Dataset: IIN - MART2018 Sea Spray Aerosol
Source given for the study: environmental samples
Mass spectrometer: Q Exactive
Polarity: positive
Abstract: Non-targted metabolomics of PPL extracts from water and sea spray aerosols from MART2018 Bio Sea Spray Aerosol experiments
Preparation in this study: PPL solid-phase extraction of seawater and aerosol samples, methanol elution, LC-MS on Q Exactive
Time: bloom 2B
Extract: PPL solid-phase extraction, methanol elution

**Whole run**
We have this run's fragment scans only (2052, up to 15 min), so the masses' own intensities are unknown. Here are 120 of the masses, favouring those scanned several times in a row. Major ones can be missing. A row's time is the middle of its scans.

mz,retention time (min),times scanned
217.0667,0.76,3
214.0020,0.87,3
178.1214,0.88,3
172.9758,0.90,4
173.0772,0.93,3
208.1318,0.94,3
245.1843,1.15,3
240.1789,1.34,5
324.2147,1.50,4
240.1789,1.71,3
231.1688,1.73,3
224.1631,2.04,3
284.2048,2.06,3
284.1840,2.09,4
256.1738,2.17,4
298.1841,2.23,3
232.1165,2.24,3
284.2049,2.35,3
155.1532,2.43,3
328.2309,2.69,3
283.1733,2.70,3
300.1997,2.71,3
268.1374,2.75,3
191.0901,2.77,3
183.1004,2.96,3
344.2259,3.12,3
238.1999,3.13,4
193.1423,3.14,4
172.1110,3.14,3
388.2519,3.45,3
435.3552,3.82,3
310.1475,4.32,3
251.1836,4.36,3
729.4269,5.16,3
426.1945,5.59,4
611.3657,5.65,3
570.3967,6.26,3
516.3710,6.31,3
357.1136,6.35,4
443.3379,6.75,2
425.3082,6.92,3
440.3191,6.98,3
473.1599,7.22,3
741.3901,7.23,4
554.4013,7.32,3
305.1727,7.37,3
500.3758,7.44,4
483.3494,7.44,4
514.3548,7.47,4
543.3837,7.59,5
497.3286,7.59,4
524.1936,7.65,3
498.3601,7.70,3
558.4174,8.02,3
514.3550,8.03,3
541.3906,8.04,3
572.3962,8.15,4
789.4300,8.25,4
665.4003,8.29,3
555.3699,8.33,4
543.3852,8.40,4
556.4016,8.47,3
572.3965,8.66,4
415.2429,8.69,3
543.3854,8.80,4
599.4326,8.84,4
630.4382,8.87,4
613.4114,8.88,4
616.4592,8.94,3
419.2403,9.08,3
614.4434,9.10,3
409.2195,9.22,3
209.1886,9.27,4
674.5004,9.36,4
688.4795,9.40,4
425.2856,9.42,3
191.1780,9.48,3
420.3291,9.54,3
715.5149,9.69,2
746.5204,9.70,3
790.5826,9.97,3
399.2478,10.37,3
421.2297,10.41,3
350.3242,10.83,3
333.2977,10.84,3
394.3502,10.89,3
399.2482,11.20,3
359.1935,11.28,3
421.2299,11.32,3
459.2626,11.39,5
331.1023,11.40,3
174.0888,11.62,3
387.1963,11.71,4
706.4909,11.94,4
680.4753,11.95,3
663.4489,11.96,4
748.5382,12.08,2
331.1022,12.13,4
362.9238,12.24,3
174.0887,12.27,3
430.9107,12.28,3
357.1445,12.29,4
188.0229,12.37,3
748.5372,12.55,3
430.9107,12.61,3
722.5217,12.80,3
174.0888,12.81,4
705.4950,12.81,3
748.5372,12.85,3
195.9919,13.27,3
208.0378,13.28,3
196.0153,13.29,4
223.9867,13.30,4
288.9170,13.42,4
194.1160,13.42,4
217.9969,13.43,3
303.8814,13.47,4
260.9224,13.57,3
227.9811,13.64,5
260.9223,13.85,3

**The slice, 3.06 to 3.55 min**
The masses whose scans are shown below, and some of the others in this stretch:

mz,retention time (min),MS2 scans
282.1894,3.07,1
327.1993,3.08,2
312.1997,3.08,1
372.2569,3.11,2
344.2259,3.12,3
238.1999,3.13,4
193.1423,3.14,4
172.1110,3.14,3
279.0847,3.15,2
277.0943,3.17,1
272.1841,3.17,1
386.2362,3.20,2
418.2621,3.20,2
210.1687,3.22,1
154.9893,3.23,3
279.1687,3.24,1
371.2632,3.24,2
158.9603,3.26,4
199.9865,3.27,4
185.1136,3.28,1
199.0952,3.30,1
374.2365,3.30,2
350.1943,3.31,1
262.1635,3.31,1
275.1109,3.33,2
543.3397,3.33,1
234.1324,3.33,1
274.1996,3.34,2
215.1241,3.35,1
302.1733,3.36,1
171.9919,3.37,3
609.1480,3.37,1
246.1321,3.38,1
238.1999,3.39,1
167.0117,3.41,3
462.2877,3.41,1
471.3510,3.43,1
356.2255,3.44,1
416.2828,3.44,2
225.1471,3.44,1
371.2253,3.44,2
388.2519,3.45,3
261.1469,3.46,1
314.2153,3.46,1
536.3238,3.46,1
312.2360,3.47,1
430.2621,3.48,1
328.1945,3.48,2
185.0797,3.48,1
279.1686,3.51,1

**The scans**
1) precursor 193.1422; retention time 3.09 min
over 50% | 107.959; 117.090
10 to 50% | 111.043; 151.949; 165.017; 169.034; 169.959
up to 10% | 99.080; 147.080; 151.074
Ion C9H21O4+, likely [M+H]+ of C9H20O4; structure open.

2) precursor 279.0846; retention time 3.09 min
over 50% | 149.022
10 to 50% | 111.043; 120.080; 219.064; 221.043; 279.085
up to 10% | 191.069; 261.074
Formula only (level 4): C14H14O6, [M+H]+.
Annotated peaks:
111.043: C6H7O2+ loss of C8H8O4
149.022: C8H5O3+ loss of C6H10O3
191.069: C11H11O3+ loss of C3H4O3
219.064: C12H11O4+ loss of C2H4O2
221.043: C11H9O5+ loss of C3H6O
261.074: C14H13O5+ loss of H2O
279.085: C14H15O6+ precursor

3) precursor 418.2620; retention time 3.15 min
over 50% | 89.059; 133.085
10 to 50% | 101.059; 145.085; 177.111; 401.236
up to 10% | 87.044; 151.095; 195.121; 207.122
Ion C17H40NO10+, likely [M+NH4]+ of C17H36O10; structure open.
Chance of each structure for C17H36O10 [M+NH4]+:
OCCOCCOCCOCCOCCOCC(O)COCCOCCO (in silico), p=8%
OCCOCCOCCOCCOCC(O)COCCOCCOCCO (in silico), p=7%
other, p=85%
Annotated peaks:
87.044: C4H7O2+
89.059: C4H9O2+
101.059: C5H9O2+
133.085: C6H13O3+
145.085: C7H13O3+
151.095: C6H15O4+
177.111: C8H17O4+
195.121: C8H19O5+
207.122: C9H19O5+
401.236: C17H37O10+ loss of NH3

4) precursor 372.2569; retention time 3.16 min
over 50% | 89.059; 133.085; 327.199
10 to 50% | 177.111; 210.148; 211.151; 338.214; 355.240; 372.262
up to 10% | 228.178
Ion C16H38NO8+, likely [M+NH4]+ of C16H34O8; structure open.
Annotated peaks:
89.059: C4H9O2+
133.085: C6H13O3+
177.111: C8H17O4+
327.199: C14H31O8+ loss of C2H7N

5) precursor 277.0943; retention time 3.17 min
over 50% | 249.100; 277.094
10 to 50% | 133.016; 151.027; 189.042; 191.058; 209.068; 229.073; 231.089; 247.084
Reads as metal adduct ion.

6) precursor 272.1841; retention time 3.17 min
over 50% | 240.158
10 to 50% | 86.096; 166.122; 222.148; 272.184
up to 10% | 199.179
Ion C14H26NO4+, likely [M+H]+ of C14H25NO4; structure open.
Annotated peaks:
86.096: C5H12N+ loss of C9H14O4
166.122: C10H16NO+ loss of C4H10O3
222.148: C13H20NO2+
240.158: C13H22NO3+ loss of CH4O
272.184: C14H26NO4+ precursor

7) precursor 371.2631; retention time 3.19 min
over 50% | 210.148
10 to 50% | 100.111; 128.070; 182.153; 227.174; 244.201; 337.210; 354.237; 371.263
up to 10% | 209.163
Likely N'-[6-[(6-amino-6-oxohexanoyl)amino]hexyl]hexanediamide, NC(=O)CCCCC(=O)NCCCCCCNC(=O)CCCCC(N)=O (C18H34N4O4, [M+H]+).
Chance of each structure for C18H34N4O4 [M+H]+:
N'-[6-[(6-amino-6-oxohexanoyl)amino]hexyl]hexanediamide, NC(=O)CCCCC(=O)NCCCCCCNC(=O)CCCCC(N)=O, p=76%
other, p=24%
Annotated peaks:
100.111: C6H14N+
128.070: C6H10NO2+
182.153: C11H20NO+ loss of C7H15N3O3
209.163: C12H21N2O+ loss of C6H14N2O3
210.148: C12H20NO2+ loss of C6H15N3O2
227.174: C12H23N2O2+ loss of C6H12N2O2
244.201: C12H26N3O2+ loss of C6H9NO2
354.237: C18H32N3O4+ loss of NH3
371.263: C18H35N4O4+ precursor

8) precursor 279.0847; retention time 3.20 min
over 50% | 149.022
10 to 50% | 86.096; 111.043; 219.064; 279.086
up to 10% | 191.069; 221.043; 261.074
Formula candidates: C6H21N2O6P2+, score 0.11. Precursor loses C2H4O2 to 219.064. Small ions: 111.043 C6H7O2+, 86.096 C5H12N+.

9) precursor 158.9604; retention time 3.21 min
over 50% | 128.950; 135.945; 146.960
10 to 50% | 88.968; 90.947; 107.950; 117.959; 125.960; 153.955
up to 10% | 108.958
Reads as inorganic or metal-containing ion.

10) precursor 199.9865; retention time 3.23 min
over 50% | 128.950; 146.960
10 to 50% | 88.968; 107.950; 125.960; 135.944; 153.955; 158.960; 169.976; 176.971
Reads as inorganic or metal-containing ion.

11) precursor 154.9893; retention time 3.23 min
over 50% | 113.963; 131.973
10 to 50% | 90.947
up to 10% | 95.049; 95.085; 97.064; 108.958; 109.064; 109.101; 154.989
Reads as iron adduct ion (FeC4H7N2O+).

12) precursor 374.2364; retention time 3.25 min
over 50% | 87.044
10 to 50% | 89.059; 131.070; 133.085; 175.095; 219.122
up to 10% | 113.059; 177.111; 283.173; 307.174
Tentative composition C15H36NO9+.
Chance of each structure for C15H32O9 [M+NH4]+:
COC(O)COCCOCCOCCOCCOCCOCCO, p=41%
other, p=59%
Annotated peaks:
87.044: C4H7O2+
89.059: C4H9O2+
113.059: C6H9O2+
131.070: C6H11O3+
133.085: C6H13O3+
175.095: C8H15O4+
177.111: C8H17O4+
283.173: C12H27O7+ loss of C3H9NO2
307.174: C14H27O7+

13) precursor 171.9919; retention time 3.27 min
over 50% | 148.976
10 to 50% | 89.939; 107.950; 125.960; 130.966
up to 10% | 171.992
Reads as inorganic or metal-containing ion.

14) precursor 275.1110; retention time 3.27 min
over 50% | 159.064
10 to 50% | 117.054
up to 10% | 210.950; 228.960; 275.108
Tentative composition C12H19O7+.
Chance of each structure for C12H18O7 [M+H]+:
2,3-diacetyloxypropyl 4-oxopentanoate, CC(=O)CCC(=O)OCC(COC(C)=O)OC(C)=O, p=17%
CC(=O)CCC(=O)OC(COC(C)=O)COC(C)=O (in silico), p=9%
other, p=74%
Annotated peaks:
117.054: C5H9O3+ loss of C7H10O4
159.064: C7H11O4+ loss of C5H8O3
275.108: C12H19O7+ precursor

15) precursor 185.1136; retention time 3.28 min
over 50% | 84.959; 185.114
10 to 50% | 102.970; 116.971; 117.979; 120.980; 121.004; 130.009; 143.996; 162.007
No confident match or formula.

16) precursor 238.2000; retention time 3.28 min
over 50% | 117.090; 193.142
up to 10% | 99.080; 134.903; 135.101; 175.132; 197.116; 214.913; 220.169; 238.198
Tentative composition C11H28NO4+.
Chance of each structure for C11H24O4 [M+NH4]+:
1-[1-(1-ethoxypropan-2-yloxy)propan-2-yloxy]propan-2-ol, CCOCC(C)OCC(C)OCC(C)O, p=12%
3-[3-(3-ethoxypropoxy)propoxy]propan-1-ol, CCOCCCOCCCOCCCO, p=5%
other, p=83%
Annotated peaks:
99.080: C6H11O+
117.090: C6H13O2+
135.101: C6H15O3+ loss of C5H13NO
175.132: C9H19O3+
193.142: C9H21O4+ loss of C2H7N
238.198: C11H28NO4+ precursor

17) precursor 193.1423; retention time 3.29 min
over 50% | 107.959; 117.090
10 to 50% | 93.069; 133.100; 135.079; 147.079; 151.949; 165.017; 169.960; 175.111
Ion C9H21O4+, likely [M+H]+ of C9H20O4; structure open.

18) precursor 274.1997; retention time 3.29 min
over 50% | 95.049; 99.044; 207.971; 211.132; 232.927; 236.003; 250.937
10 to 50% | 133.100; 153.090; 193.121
Tentative composition C14H28NO4+. This scan alone may not settle the call.

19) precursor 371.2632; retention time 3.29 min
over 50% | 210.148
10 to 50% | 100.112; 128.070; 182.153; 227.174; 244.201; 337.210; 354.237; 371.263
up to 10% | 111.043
Likely N'-[6-[(6-amino-6-oxohexanoyl)amino]hexyl]hexanediamide, NC(=O)CCCCC(=O)NCCCCCCNC(=O)CCCCC(N)=O (C18H34N4O4, [M+H]+).
Chance of each structure for C18H34N4O4 [M+H]+:
N'-[6-[(6-amino-6-oxohexanoyl)amino]hexyl]hexanediamide, NC(=O)CCCCC(=O)NCCCCCCNC(=O)CCCCC(N)=O, p=75%
other, p=25%
Annotated peaks:
100.112: C6H14N+
111.043: C6H7O2+
128.070: C6H10NO2+
182.153: C11H20NO+ loss of C7H15N3O3
210.148: C12H20NO2+ loss of C6H15N3O2
227.174: C12H23N2O2+ loss of C6H12N2O2
244.201: C12H26N3O2+ loss of C6H9NO2
354.237: C18H32N3O4+ loss of NH3
371.263: C18H35N4O4+ precursor

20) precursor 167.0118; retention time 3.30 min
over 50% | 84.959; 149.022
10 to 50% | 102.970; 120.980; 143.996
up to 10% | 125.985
Reads as inorganic or metal-containing ion.

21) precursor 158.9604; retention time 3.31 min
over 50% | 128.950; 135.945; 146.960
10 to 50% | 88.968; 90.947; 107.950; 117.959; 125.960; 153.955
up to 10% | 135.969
Reads as inorganic or metal-containing ion.

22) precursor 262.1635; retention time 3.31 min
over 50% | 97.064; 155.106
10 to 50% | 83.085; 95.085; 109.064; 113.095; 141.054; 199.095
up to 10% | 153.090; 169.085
Ion C12H24NO5+, likely [M+NH4]+ of C12H20O5; structure open.
Annotated peaks:
83.085: C6H11+ loss of C6H13NO5
95.085: C7H11+ loss of C5H13NO5
97.064: C6H9O+ loss of C6H15NO4
109.064: C7H9O+
113.095: C7H13O+ loss of C5H11NO4
141.054: C7H9O3+
153.090: C9H13O2+
155.106: C9H15O2+ loss of C3H9NO3
169.085: C9H13O3+
199.095: C10H15O4+

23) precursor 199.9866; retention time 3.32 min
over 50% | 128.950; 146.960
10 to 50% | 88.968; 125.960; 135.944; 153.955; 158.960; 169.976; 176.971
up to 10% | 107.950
Reads as inorganic or metal-containing ion.

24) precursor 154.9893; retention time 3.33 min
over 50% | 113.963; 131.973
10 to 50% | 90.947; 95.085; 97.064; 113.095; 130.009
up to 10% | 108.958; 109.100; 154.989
Reads as iron adduct ion (FeC4H7N2O+).

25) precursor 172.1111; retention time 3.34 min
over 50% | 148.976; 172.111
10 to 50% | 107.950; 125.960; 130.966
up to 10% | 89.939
Reads as inorganic or metal-containing ion.

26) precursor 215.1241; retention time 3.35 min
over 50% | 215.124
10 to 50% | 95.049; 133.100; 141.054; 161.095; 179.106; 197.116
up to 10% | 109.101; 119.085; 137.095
Ion formula C9H20NaO4+; adduct and structure open. This ion alone may not settle the call.

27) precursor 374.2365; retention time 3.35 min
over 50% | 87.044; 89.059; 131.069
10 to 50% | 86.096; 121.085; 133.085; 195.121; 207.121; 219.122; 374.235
Ion C15H36NO9+, likely [M+NH4]+ of C15H32O9; structure open. This scan alone may not settle the call.
Chance of each structure for C15H32O9 [M+NH4]+:
OCCOCCOCCOCCOCCOCCOCC(O)CO, p=13%
other, p=87%
Annotated peaks:
87.044: C4H7O2+
89.059: C4H9O2+
121.085: C5H13O3+
131.069: C6H11O3+
133.085: C6H13O3+
195.121: C8H19O5+ loss of C7H17NO4
374.235: C15H36NO9+ precursor

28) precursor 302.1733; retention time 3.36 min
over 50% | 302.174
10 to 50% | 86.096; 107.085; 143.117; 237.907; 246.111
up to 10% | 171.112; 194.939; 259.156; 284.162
Formula candidates: C18H24NO3+, score 0.92. If right, neutral C18H23NO3, [M+H]+. Under C18H24NO3+: assigned ions: 284.162 C18H22NO2+, 246.111 C14H16NO3+, 107.085 C8H11+, 86.096 C5H12N+. Precursor loses H2O to 284.162, C4H8 to 246.111.

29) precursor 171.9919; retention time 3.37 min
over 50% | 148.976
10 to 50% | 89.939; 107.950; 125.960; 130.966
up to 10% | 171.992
Reads as inorganic or metal-containing ion.

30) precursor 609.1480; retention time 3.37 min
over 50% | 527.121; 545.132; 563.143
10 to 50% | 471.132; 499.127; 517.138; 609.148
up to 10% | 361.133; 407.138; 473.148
Precursor loses CH2O2 to 563.143, CH2O2 + H2O to 545.132.

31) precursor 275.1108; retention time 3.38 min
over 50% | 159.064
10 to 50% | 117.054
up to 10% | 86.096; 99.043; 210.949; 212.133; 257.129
Tentative composition C12H19O7+.
Chance of each structure for C12H18O7 [M+H]+:
2,3-diacetyloxypropyl 4-oxopentanoate, CC(=O)CCC(=O)OCC(COC(C)=O)OC(C)=O, p=17%
CC(=O)CCC(=O)OC(COC(C)=O)COC(C)=O (in silico), p=9%
other, p=74%
Annotated peaks:
99.043: C5H7O2+ loss of C7H12O5
117.054: C5H9O3+ loss of C7H10O4
159.064: C7H11O4+ loss of C5H8O3

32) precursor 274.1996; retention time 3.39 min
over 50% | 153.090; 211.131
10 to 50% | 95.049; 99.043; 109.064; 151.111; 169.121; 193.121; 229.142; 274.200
Tentative composition C14H28NO4+. This scan alone may not settle the call.
Annotated peaks:
95.049: C6H7O+
99.043: C5H7O2+ loss of C9H21NO2
109.064: C7H9O+
169.121: C10H17O2+ loss of C4H11NO2
193.121: C12H17O2+
211.131: C12H19O3+
229.142: C12H21O4+ loss of C2H7N
274.200: C14H28NO4+ precursor

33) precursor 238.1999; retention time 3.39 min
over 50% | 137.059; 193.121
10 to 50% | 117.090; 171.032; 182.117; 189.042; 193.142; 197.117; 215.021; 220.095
Tentative composition C11H28NO4+. The call may need more than this one scan.

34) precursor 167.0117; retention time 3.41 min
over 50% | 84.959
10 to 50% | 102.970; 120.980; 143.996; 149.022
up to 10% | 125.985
Reads as inorganic or metal-containing ion.

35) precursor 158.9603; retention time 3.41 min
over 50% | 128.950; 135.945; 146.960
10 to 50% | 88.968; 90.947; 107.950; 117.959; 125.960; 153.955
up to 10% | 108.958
Reads as inorganic or metal-containing ion.

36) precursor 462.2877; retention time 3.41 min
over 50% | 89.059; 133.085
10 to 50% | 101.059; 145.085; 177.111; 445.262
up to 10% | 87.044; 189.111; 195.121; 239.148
Ion C19H44NO11+, likely [M+NH4]+ of C19H40O11; structure open.
Chance of each structure for C19H40O11 [M+NH4]+:
OCCOCCOCCOCCOCCOCCOCCOCCOCC(O)CO (in silico), p=8%
OCCOCCOCCOCCOCCOCCOCCOCCOCCOCO, p=3%
other, p=89%
Annotated peaks:
87.044: C4H7O2+
89.059: C4H9O2+
101.059: C5H9O2+
133.085: C6H13O3+
145.085: C7H13O3+
177.111: C8H17O4+
189.111: C9H17O4+
195.121: C8H19O5+
239.148: C10H23O6+
445.262: C19H41O11+ loss of NH3

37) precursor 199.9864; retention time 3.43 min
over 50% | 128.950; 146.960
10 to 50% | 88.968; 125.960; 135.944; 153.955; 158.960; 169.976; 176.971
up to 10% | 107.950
Reads as inorganic or metal-containing ion.

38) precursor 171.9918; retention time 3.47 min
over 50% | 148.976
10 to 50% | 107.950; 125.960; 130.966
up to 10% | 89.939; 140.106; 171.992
Reads as inorganic or metal-containing ion.

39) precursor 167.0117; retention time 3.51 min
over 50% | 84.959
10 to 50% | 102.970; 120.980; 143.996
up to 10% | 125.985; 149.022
Reads as inorganic or metal-containing ion.

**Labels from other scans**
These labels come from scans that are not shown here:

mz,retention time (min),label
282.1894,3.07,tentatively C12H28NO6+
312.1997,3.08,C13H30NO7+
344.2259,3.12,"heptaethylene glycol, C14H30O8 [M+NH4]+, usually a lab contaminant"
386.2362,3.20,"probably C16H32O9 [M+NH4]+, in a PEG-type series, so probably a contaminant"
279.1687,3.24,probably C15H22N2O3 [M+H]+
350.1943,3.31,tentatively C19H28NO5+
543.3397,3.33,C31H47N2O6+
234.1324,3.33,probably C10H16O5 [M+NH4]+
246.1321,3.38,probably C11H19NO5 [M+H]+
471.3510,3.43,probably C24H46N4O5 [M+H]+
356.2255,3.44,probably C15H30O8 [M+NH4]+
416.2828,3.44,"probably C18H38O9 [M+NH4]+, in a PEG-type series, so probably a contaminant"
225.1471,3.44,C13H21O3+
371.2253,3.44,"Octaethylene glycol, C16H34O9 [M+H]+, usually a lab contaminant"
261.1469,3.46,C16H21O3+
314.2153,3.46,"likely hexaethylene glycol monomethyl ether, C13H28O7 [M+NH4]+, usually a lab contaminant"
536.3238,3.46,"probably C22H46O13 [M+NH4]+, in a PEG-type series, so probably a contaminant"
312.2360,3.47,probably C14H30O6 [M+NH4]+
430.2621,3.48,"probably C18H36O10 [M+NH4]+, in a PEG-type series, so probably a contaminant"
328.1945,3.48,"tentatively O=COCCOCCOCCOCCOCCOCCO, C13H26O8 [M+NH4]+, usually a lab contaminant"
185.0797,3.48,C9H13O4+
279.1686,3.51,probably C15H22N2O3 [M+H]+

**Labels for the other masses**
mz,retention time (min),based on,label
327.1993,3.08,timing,"probably [M+H]+ of the molecule that gives 344.2259 (heptaethylene glycol), usually a lab contaminant"
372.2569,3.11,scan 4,"probably C16H34O8 [M+NH4]+, in a PEG-type series, so probably a contaminant"
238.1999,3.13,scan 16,tentatively C11H28NO4+
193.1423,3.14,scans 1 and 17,probably C9H20O4 [M+H]+
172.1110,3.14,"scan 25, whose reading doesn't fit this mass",unlabelled
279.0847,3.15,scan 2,probably C14H14O6 [M+H]+
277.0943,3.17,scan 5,probably a metal adduct ion
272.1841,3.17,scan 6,probably C14H25NO4 [M+H]+
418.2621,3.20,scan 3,"probably C17H36O10 [M+NH4]+, in a PEG-type series, so probably a contaminant"
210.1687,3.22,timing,probably [M+NH4]+ of the molecule that gives 193.1423 (C9H20O4)
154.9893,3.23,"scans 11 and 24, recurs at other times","probably an iron adduct ion (perhaps background, or a peak's tail)"
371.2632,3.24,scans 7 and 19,"likely N'-[6-[(6-amino-6-oxohexanoyl)amino]hexyl]hexanediamide, C18H34N4O4 [M+H]+, usually a lab contaminant"
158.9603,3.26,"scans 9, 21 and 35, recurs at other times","probably an inorganic or metal-containing ion (perhaps background, or a peak's tail)"
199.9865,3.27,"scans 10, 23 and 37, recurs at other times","probably an inorganic or metal-containing ion (perhaps background, or a peak's tail)"
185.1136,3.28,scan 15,unlabelled
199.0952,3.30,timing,probably [M+H-H2O]+ of the molecule that gives 234.1324 (C10H16O5)
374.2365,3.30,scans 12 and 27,"probably C15H32O9 [M+NH4]+, in a PEG-type series, so probably a contaminant"
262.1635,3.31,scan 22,probably C12H20O5 [M+NH4]+
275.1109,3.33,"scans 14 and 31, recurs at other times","tentatively C12H19O7+ (perhaps background, or a peak's tail)"
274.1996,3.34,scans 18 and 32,tentatively C14H28NO4+
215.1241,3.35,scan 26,probably C9H20NaO4+
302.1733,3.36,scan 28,unlabelled
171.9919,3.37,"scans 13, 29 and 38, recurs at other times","probably an inorganic or metal-containing ion (perhaps background, or a peak's tail)"
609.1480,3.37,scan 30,unlabelled
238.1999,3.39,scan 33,tentatively C11H28NO4+
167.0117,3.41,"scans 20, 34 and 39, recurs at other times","probably an inorganic or metal-containing ion (perhaps background, or a peak's tail)"
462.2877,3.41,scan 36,"probably C19H40O11 [M+NH4]+, in a PEG-type series, so probably a contaminant"
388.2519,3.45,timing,"probably [M+NH4]+ of the molecule that gives 371.2253 (Octaethylene glycol), usually a lab contaminant"

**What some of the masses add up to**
- At 3.12 min, 2 masses probably come from one molecule, heptaethylene glycol (C14H30O8), usually a lab contaminant: 344.2259 [M+NH4]+ and 327.1993 [M+H]+.
- At 3.14 min, 2 masses probably come from one molecule, C9H20O4: 193.1423 [M+H]+ and 210.1687 [M+NH4]+.
- At 3.33 min, 2 masses probably come from one molecule, C10H16O5: 234.1324 [M+NH4]+ and 199.0952 [M+H-H2O]+.
- At 3.44 min, 2 masses probably come from one molecule, Octaethylene glycol (C16H34O9), usually a lab contaminant: 371.2253 [M+H]+ and 388.2519 [M+NH4]+.